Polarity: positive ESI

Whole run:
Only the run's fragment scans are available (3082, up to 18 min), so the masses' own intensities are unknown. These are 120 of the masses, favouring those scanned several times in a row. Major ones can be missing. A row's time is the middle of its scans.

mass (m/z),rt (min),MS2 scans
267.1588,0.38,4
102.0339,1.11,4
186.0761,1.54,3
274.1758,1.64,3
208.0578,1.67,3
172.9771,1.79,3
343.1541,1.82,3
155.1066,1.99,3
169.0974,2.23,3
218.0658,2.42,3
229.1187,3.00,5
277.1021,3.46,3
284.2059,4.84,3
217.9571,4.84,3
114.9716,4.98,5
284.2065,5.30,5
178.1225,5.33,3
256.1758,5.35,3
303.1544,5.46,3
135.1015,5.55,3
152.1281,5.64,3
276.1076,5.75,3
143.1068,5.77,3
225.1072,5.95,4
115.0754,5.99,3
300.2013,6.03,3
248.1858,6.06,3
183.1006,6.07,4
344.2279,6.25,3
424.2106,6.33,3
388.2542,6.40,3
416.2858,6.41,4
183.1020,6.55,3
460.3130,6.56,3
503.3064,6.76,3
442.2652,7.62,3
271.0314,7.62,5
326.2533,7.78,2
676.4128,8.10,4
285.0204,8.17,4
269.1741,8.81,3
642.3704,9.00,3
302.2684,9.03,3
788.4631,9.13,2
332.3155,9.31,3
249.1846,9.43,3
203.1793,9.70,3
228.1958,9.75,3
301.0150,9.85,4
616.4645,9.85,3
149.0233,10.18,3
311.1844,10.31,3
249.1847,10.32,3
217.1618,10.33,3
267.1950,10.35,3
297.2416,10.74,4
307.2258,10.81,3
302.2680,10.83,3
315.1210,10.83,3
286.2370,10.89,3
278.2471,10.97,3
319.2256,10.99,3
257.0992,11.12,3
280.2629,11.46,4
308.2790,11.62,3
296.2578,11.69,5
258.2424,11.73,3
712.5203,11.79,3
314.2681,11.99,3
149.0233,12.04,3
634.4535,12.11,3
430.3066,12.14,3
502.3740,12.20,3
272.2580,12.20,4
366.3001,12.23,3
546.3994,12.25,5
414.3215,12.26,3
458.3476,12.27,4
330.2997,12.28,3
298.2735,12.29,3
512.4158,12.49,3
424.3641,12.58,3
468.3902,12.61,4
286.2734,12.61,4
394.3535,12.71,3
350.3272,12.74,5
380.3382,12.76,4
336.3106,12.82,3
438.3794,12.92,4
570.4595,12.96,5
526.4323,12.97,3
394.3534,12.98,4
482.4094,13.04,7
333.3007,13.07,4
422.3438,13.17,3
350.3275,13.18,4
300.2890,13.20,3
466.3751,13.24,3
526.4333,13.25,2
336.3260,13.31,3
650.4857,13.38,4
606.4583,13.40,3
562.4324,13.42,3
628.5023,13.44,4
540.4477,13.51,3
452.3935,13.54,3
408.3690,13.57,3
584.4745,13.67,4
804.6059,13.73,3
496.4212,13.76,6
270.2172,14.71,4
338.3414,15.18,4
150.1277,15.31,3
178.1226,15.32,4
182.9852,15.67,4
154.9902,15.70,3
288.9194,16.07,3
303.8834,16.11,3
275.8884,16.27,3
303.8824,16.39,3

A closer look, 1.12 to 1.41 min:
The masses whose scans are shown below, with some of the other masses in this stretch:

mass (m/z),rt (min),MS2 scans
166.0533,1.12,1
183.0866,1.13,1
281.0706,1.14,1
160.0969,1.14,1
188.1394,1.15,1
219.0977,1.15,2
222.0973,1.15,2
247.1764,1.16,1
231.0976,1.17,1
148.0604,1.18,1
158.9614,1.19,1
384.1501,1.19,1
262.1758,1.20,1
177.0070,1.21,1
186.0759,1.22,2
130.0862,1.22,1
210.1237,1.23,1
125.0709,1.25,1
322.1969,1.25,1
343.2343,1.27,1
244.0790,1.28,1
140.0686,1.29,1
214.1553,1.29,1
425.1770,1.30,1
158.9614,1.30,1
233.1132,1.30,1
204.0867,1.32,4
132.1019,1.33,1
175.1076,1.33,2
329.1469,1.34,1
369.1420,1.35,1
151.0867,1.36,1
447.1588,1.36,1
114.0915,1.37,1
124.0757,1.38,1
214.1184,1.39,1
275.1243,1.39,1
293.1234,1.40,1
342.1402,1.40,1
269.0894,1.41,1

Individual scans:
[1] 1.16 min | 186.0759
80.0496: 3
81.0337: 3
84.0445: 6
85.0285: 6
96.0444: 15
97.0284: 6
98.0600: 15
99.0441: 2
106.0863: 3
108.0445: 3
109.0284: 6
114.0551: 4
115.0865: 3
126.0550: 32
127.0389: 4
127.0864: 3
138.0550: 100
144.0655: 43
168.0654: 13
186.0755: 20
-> The ion is C8H12NO4+. Likely class: Organooxygen compounds. May be an in-source fragment.
Peak formulas, by exact mass: 84.0445 C4H6NO+ (C4H6O3 lost) | 85.0285 C4H5O2+ (C4H7NO2 lost) | 96.0444 C5H6NO+ (C3H6O3 lost) | 97.0284 C5H5O2+ (C3H7NO2 lost) | 98.0600 C5H8NO+ (C3H4O3 lost) | 109.0284 C6H5O2+ (C2H7NO2 lost) | 126.0550 C6H8NO2+ (C2H4O2 lost) | 138.0550 C7H8NO2+ (CH4O2 lost) | 144.0655 C6H10NO3+ (C2H2O lost) | 168.0654 C8H10NO3+ (H2O lost) | 186.0755 precursor

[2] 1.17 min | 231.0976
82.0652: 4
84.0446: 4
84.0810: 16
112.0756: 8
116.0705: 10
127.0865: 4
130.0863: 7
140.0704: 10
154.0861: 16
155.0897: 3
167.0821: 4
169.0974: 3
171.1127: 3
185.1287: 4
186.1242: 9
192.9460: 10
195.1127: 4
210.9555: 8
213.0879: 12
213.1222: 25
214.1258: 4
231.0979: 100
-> Tentative composition C9H15N2O5+.
Peak formulas, by exact mass: 82.0652 C5H8N+ (C4H7NO5 lost) | 84.0446 C4H6NO+ (C5H9NO4 lost) | 84.0810 C5H10N+ (C4H5NO5 lost) | 112.0756 C6H10NO+ (C3H5NO4 lost) | 116.0705 C5H10NO2+ (C4H5NO3 lost) | 127.0865 C6H11N2O+ (C3H4O4 lost) | 130.0863 C6H12NO2+ (C3H3NO3 lost) | 140.0704 C7H10NO2+ (C2H5NO3 lost) | 154.0861 C8H12NO2+ (CH3NO3 lost) | 167.0821 C8H11N2O2+ (CH2O2 + H2O lost) | 169.0974 C8H13N2O2+ (CH2O3 lost) | 213.0879 C9H13N2O4+ (H2O lost) | 231.0979 precursor

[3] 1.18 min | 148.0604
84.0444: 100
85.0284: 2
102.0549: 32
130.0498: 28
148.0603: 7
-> The ion is C5H10NO4+. Likely class: Carboxylic acids and derivatives. May be an in-source fragment.
Peak formulas, by exact mass: 84.0444 C4H6NO+ (CH2O2 + H2O lost) | 102.0549 C4H8NO2+ (CH2O2 lost) | 130.0498 C5H8NO3+ (H2O lost) | 148.0603 precursor

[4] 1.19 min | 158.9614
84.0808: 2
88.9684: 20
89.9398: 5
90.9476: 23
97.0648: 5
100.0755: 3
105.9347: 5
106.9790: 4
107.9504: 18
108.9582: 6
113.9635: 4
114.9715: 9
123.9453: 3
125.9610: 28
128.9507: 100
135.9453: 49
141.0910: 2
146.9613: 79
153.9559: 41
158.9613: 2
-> Reads as salt cluster ion.

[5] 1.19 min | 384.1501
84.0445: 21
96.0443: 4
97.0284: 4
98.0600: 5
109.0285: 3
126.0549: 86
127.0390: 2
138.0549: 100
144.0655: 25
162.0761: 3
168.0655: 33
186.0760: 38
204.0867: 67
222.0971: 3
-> [M+H]+ of C14H25NO11: Gal.beta.1-4GlcNAc, CC(=O)NC1C(O)OC(CO)C(OC2OC(CO)C(O)C(O)C2O)C1O, or an isomer much like it. Likely class: Organooxygen compounds.
Peak formulas, by exact mass: 84.0445 C4H6NO+ | 98.0600 C5H8NO+ | 126.0549 C6H8NO2+ | 138.0549 C7H8NO2+ | 144.0655 C6H10NO3+ | 168.0655 C8H10NO3+ | 186.0760 C8H12NO4+ (C6H14O7 lost) | 204.0867 C8H14NO5+ (C6H12O6 lost)
Possible structures for C14H25NO11 [M+H]+ (probability): Gal.beta.1-4GlcNAc, CC(=O)NC1C(O)OC(CO)C(OC2OC(CO)C(O)C(O)C2O)C1O, p=0.28 | Glycan Lacto-N-biose, CC(=O)NC1C(O)OC(CO)C(O)C1OC1OC(CO)C(O)C(O)C1O, p=0.14 | beta-Galp-(1->6)-GlcNAcp, CC(=O)NC1C(O)OC(COC2OC(CO)C(O)C(O)C2O)C(O)C1O, p=0.07 | beta-GalpNAc-(1->2)-Galp, CC(=O)NC1C(OC2C(O)OC(CO)C(O)C2O)OC(CO)C(O)C1O, p=0.03 | none of these, p=0.48

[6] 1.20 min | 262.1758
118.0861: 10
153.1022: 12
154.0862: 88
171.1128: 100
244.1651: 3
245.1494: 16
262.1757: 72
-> The ion is C11H24N3O4+.
Peak formulas, by exact mass: 118.0861 C5H12NO2+ (C6H12N2O2 lost) | 153.1022 C8H13N2O+ | 154.0862 C8H12NO2+ | 171.1128 C8H15N2O2+ (C3H9NO2 lost) | 245.1494 C11H21N2O4+ (NH3 lost) | 262.1757 precursor

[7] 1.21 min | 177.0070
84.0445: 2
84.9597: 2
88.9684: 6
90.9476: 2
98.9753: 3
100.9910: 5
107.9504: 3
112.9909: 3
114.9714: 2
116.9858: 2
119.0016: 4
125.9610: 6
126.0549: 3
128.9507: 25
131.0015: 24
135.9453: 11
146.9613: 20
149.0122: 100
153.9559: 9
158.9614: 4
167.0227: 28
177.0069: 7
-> Reads as metal adduct ion.

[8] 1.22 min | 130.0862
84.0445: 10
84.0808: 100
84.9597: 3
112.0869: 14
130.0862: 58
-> Tentatively Pipecolic acid, O=C(O)C1CCCCN1 (C6H11NO2, [M+H]+). Likely class: Carboxylic acids and derivatives.
Peak formulas, by exact mass: 84.0445 C4H6NO+ (C2H6O lost) | 84.0808 C5H10N+ (CH2O2 lost) | 130.0862 precursor
Possible structures for C6H11NO2 [M+H]+ (probability): Pipecolic acid, O=C(O)C1CCCCN1, p=0.60 | none of these, p=0.40

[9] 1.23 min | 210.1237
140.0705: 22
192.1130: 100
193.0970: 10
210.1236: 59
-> Tentative composition C10H16N3O2+.
Peak formulas, by exact mass: 140.0705 C7H10NO2+ (C3H6N2 lost) | 192.1130 C10H14N3O+ (H2O lost) | 193.0970 C10H13N2O2+ (NH3 lost) | 210.1236 precursor

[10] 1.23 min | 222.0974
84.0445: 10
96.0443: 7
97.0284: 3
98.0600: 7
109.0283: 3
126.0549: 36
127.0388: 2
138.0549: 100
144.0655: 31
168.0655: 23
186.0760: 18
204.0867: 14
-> [M+H]+ of N-acetylglucosamine (C8H15NO6); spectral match. CC(=O)NC1C(O)OC(CO)C(O)C1O Alternative with the same formula: N-Acetyl-D-Mannosamine (CC(=O)NC(C=O)C(O)C(O)C(O)CO). Class: Organic oxygen compounds / Organooxygen compounds.
Peak formulas, by exact mass: 84.0445 C4H6NO+ (C4H10O5 lost) | 96.0443 C5H6NO+ | 97.0284 C5H5O2+ | 98.0600 C5H8NO+ (C3H8O5 lost) | 109.0283 C6H5O2+ | 126.0549 C6H8NO2+ | 127.0388 C6H7O3+ | 138.0549 C7H8NO2+ | 144.0655 C6H10NO3+ (C2H6O3 lost) | 168.0655 C8H10NO3+ (3 H2O lost) | 186.0760 C8H12NO4+ (2 H2O lost) | 204.0867 C8H14NO5+ (H2O lost)

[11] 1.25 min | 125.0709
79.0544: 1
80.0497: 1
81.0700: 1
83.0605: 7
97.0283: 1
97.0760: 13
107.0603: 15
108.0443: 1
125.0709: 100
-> Ion C6H9N2O+, likely [M+H]+ of C6H8N2O; structure open.
Peak formulas, by exact mass: 80.0497 C5H6N+ (CH3NO lost) | 83.0605 C4H7N2+ (C2H2O lost) | 97.0760 C5H9N2+ (CO lost) | 107.0603 C6H7N2+ (H2O lost) | 108.0443 C6H6NO+ (NH3 lost) | 125.0709 precursor

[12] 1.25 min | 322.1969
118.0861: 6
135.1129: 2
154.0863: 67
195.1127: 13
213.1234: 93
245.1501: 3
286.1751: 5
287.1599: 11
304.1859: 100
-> Tentative composition C13H28N3O6+.
Peak formulas, by exact mass: 118.0861 C5H12NO2+ | 154.0863 C8H12NO2+ | 195.1127 C10H15N2O2+ | 213.1234 C10H17N2O3+ | 286.1751 C13H24N3O4+ (2 H2O lost) | 287.1599 C13H23N2O5+ (H2O + NH3 lost) | 304.1859 C13H26N3O5+ (H2O lost)
Possible structures for C13H27N3O6 [M+H]+ (probability): CCNC(CCC(=O)NC(CO)CO)C(=O)NC(CO)CO, p=0.12 | none of these, p=0.88

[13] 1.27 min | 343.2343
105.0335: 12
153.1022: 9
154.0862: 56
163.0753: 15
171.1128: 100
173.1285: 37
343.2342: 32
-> Ranked ion formulas (unconfirmed): C16H31N4O4+ 0.27.

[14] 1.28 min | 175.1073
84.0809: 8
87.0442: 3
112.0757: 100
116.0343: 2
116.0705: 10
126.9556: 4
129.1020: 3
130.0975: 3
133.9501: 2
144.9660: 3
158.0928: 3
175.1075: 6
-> Tentative composition C7H15N2O3+. The call may need more than this one scan.
Peak formulas, by exact mass: 84.0809 C5H10N+ (C2H5NO3 lost) | 112.0757 C6H10NO+ (CH5NO2 lost) | 116.0705 C5H10NO2+ (C2H5NO lost) | 175.1075 precursor

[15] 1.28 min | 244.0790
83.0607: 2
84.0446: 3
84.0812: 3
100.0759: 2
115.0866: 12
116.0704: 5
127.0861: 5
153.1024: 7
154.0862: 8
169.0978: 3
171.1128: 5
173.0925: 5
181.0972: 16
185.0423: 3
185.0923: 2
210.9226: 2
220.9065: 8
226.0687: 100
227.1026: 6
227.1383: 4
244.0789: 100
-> Ion C8H15NNaO6+, likely [M+Na]+ of C8H15NO6; structure open.
Peak formulas, by exact mass: 116.0704 C5H10NO2+ (C3H5NaO4 lost) | 226.0687 C8H13NNaO5+ (H2O lost) | 244.0789 precursor

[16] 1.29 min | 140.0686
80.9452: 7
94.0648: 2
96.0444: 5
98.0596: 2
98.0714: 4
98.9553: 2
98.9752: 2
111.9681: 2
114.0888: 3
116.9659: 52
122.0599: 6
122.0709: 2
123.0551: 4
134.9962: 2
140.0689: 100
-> Reads as inorganic or metal-containing ion. A better scan would help confirm this.

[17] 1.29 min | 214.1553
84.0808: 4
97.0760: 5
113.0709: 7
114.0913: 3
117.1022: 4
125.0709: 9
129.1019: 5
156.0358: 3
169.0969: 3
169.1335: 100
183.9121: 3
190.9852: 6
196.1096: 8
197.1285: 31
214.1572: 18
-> Ion C10H20N3O2+, likely [M+H]+ of C10H19N3O2; structure open. Likely class: Carboxylic acids and derivatives.
Peak formulas, by exact mass: 84.0808 C5H10N+ (C5H10N2O2 lost) | 97.0760 C5H9N2+ (C5H11NO2 lost) | 113.0709 C5H9N2O+ (C5H11NO lost) | 117.1022 C5H13N2O+ (C5H7NO lost) | 125.0709 C6H9N2O+ (C4H11NO lost) | 129.1019 C6H13N2O+ (C4H7NO lost) | 169.1335 C9H17N2O+ (CH3NO lost) | 197.1285 C10H17N2O2+ (NH3 lost) | 214.1572 precursor
Possible structures for C10H19N3O2 [M+H]+ (probability): CC(C)C(N)C(=O)NC(=O)C1CCCN1 (in silico), p=0.09 | CC(C)C(NC(=O)C1CCCN1)C(N)=O, p=0.06 | none of these, p=0.85

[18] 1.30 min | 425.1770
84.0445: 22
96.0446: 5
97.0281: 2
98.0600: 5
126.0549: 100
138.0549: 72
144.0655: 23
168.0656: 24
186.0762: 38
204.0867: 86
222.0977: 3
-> Tentatively NAGOS-2, CC(=O)NC1C(O)OC(CO)C(OC2OC(CO)C(O)C(O)C2NC(C)=O)C1O or a related isomer (C16H28N2O11, [M+H]+). Likely class: Organooxygen compounds.
Peak formulas, by exact mass: 84.0445 C4H6NO+ | 96.0446 C5H6NO+ | 98.0600 C5H8NO+ | 126.0549 C6H8NO2+ | 138.0549 C7H8NO2+ | 144.0655 C6H10NO3+ | 168.0656 C8H10NO3+ | 186.0762 C8H12NO4+ | 204.0867 C8H14NO5+
Possible structures for C16H28N2O11 [M+H]+ (probability): NAGOS-2, CC(=O)NC1C(O)OC(CO)C(OC2OC(CO)C(O)C(O)C2NC(C)=O)C1O, p=0.35 | GlcpNAc-(1->3)-GalpNAc, CC(=O)NC1C(OC2C(O)C(CO)OC(O)C2NC(C)=O)OC(CO)C(O)C1O, p=0.20 | CC(=O)NC1C(O)OC(COC2OC(CO)C(O)C(O)C2NC(C)=O)C(O)C1O, p=0.05 | alpha-GalpNAc-(1->3)-GalfNAc, CC(=O)NC1C(OC2C(NC(C)=O)C(O)OC2C(O)CO)OC(CO)C(O)C1O, p=0.04 | none of these, p=0.36

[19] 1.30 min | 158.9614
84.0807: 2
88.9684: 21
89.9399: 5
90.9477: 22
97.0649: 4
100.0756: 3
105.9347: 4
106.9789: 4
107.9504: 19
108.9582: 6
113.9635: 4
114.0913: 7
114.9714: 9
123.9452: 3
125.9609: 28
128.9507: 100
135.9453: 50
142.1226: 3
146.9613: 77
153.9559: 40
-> Reads as salt cluster ion.

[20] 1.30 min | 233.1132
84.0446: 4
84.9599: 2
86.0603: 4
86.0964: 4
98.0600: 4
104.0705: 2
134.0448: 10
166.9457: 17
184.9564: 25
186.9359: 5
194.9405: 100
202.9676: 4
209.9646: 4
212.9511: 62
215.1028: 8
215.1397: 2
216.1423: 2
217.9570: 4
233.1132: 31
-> Reads as inorganic or metal-containing ion.

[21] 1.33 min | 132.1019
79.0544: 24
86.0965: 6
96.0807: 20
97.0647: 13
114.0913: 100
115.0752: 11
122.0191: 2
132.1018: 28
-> The ion is C6H14NO2+.
Peak formulas, by exact mass: 79.0544 C6H7+ (2 H2O + NH3 lost) | 86.0965 C5H12N+ (CH2O2 lost) | 96.0807 C6H10N+ (2 H2O lost) | 97.0647 C6H9O+ (H2O + NH3 lost) | 114.0913 C6H12NO+ (H2O lost) | 115.0752 C6H11O2+ (NH3 lost) | 132.1018 precursor

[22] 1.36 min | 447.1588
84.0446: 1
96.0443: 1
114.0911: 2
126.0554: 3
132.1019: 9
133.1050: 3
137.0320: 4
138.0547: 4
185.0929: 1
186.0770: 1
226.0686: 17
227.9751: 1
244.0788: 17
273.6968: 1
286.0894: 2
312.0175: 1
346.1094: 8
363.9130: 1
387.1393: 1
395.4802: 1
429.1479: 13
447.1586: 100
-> Comes out with scan 18, and the two masses fit one molecule, C16H28N2O11, as [M+H]+ there and [M+Na]+ here. [M+Na]+ of C16H28N2O11, probably NAGOS-2, CC(=O)NC1C(O)OC(CO)C(OC2OC(CO)C(O)C(O)C2NC(C)=O)C1O. Likely class: Organooxygen compounds.
Peak formulas, by exact mass: 84.0446 C4H6NO+ | 96.0443 C5H6NO+ | 114.0911 C6H12NO+ | 126.0554 C6H8NO2+ | 132.1019 C6H14NO2+ | 137.0320 C4H6N2NaO2+ | 138.0547 C7H8NO2+ | 186.0770 C8H12NO4+ | 226.0686 C8H13NNaO5+ | 227.9751 C5H3NNaO8+ | 244.0788 C8H15NNaO6+ | 286.0894 C10H17NNaO7+ (C6H11NO4 lost) | 346.1094 C12H21NNaO9+ (C4H7NO2 lost) | 429.1479 C16H26N2NaO10+ (H2O lost) | 447.1586 precursor
Possible structures for C16H28N2O11 [M+Na]+ (probability): NAGOS-2, CC(=O)NC1C(O)OC(CO)C(OC2OC(CO)C(O)C(O)C2NC(C)=O)C1O, p=0.74 | CC(=O)NC1C(O)OC(COC2OC(CO)C(O)C(O)C2NC(C)=O)C(O)C1O, p=0.04 | none of these, p=0.22

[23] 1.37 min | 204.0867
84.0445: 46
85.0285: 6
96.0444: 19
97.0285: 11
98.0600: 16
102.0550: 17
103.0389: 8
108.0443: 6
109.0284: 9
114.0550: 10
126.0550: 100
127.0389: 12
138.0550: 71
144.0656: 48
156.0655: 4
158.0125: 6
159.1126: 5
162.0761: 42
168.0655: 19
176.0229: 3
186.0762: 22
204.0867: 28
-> Likely N-acetylglucosamine, CC(=O)NC1C(O)OC(CO)C(O)C1O or a close isomer (C8H15NO6, [M+H-H2O]+). Likely class: Organooxygen compounds.
Peak formulas, by exact mass: 84.0445 C4H6NO+ (C4H8O4 lost) | 85.0285 C4H5O2+ (C4H9NO3 lost) | 96.0444 C5H6NO+ (C3H8O4 lost) | 97.0285 C5H5O2+ (C3H9NO3 lost) | 98.0600 C5H8NO+ (C3H6O4 lost) | 102.0550 C4H8NO2+ (C4H6O3 lost) | 103.0389 C4H7O3+ (C4H7NO2 lost) | 108.0443 C6H6NO+ | 109.0284 C6H5O2+ | 114.0550 C5H8NO2+ (C3H6O3 lost) | 126.0550 C6H8NO2+ (C2H6O3 lost) | 127.0389 C6H7O3+ (C2H7NO2 lost) | 138.0550 C7H8NO2+ | 144.0656 C6H10NO3+ (C2H4O2 lost) | 162.0761 C6H12NO4+ (C2H2O lost) | 168.0655 C8H10NO3+ (2 H2O lost) | 186.0762 C8H12NO4+ (H2O lost) | 204.0867 precursor
Possible structures for C8H15NO6 [M+H-H2O]+ (probability): N-acetylglucosamine, CC(=O)NC1C(O)OC(CO)C(O)C1O, p=0.44 | N-Acetyl-D-Mannosamine, CC(=O)NC(C=O)C(O)C(O)C(O)CO, p=0.05 | none of these, p=0.51

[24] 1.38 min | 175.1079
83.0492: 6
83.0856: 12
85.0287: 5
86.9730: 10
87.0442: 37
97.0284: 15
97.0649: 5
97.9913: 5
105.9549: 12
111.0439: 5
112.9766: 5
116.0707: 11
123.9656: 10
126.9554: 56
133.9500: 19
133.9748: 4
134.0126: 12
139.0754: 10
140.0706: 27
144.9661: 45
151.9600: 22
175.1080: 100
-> Tentative composition C7H15N2O3+. The call may need more than this one scan.

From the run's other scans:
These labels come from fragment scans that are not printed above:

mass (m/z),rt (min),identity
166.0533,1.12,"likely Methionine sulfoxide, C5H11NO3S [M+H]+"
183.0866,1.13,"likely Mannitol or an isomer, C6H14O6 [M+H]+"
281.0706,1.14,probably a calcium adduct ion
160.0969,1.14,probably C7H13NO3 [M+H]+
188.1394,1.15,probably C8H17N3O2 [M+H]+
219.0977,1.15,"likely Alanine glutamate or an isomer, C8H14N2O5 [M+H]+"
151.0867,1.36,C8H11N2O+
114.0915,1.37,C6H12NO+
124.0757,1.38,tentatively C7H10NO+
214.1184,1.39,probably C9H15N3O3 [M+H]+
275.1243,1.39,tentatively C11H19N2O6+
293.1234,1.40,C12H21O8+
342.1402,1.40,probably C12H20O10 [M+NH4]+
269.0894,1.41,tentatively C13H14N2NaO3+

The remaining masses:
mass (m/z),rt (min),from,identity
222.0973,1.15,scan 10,"putatively N-acetylglucosamine or an isomer, C8H15NO6 [M+H]+"
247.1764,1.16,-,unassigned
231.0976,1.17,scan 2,tentatively C9H15N2O5+
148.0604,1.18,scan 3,C5H10NO4+
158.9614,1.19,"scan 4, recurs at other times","probably a salt cluster ion (perhaps background, or a peak's tail)"
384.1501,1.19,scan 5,"Gal.beta.1-4GlcNAc or an isomer, C14H25NO11 [M+H]+"
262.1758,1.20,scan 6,C11H24N3O4+
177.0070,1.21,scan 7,probably a metal adduct ion
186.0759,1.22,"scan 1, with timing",probably [M+H-2H2O]+ of the molecule that gives 222.0973 (putatively N-acetylglucosamine or an isomer)
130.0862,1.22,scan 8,"tentatively Pipecolic acid, C6H11NO2 [M+H]+"
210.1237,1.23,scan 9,tentatively C10H16N3O2+
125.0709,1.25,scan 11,probably C6H8N2O [M+H]+
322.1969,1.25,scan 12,tentatively C13H28N3O6+
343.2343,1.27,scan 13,unassigned
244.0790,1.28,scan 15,probably C8H15NO6 [M+Na]+
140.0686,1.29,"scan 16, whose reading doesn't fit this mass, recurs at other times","unassigned (perhaps background, or a peak's tail)"
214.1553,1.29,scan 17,probably C10H19N3O2 [M+H]+
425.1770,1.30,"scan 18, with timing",probably [M+H]+ of the molecule that gives 447.1588 (likely NAGOS-2)
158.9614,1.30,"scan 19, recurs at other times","probably a salt cluster ion (perhaps background, or a peak's tail)"
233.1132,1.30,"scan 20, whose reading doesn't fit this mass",unassigned
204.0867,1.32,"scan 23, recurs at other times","likely N-acetylglucosamine or an isomer, C8H15NO6 [M+H-H2O]+ (perhaps background, or a peak's tail)"
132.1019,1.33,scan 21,C6H14NO2+
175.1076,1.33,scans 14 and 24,tentatively C7H15N2O3+
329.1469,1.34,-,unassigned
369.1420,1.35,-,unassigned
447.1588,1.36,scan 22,"likely NAGOS-2, C16H28N2O11 [M+Na]+"

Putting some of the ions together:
- At 1.15 min, 2 masses probably come from one molecule, putatively N-acetylglucosamine or an isomer (C8H15NO6): 222.0973 [M+H]+ and 186.0759 [M+H-2H2O]+.
- At 1.36 min, 2 masses probably come from one molecule, likely NAGOS-2 (C16H28N2O11): 447.1588 [M+Na]+ and 425.1770 [M+H]+.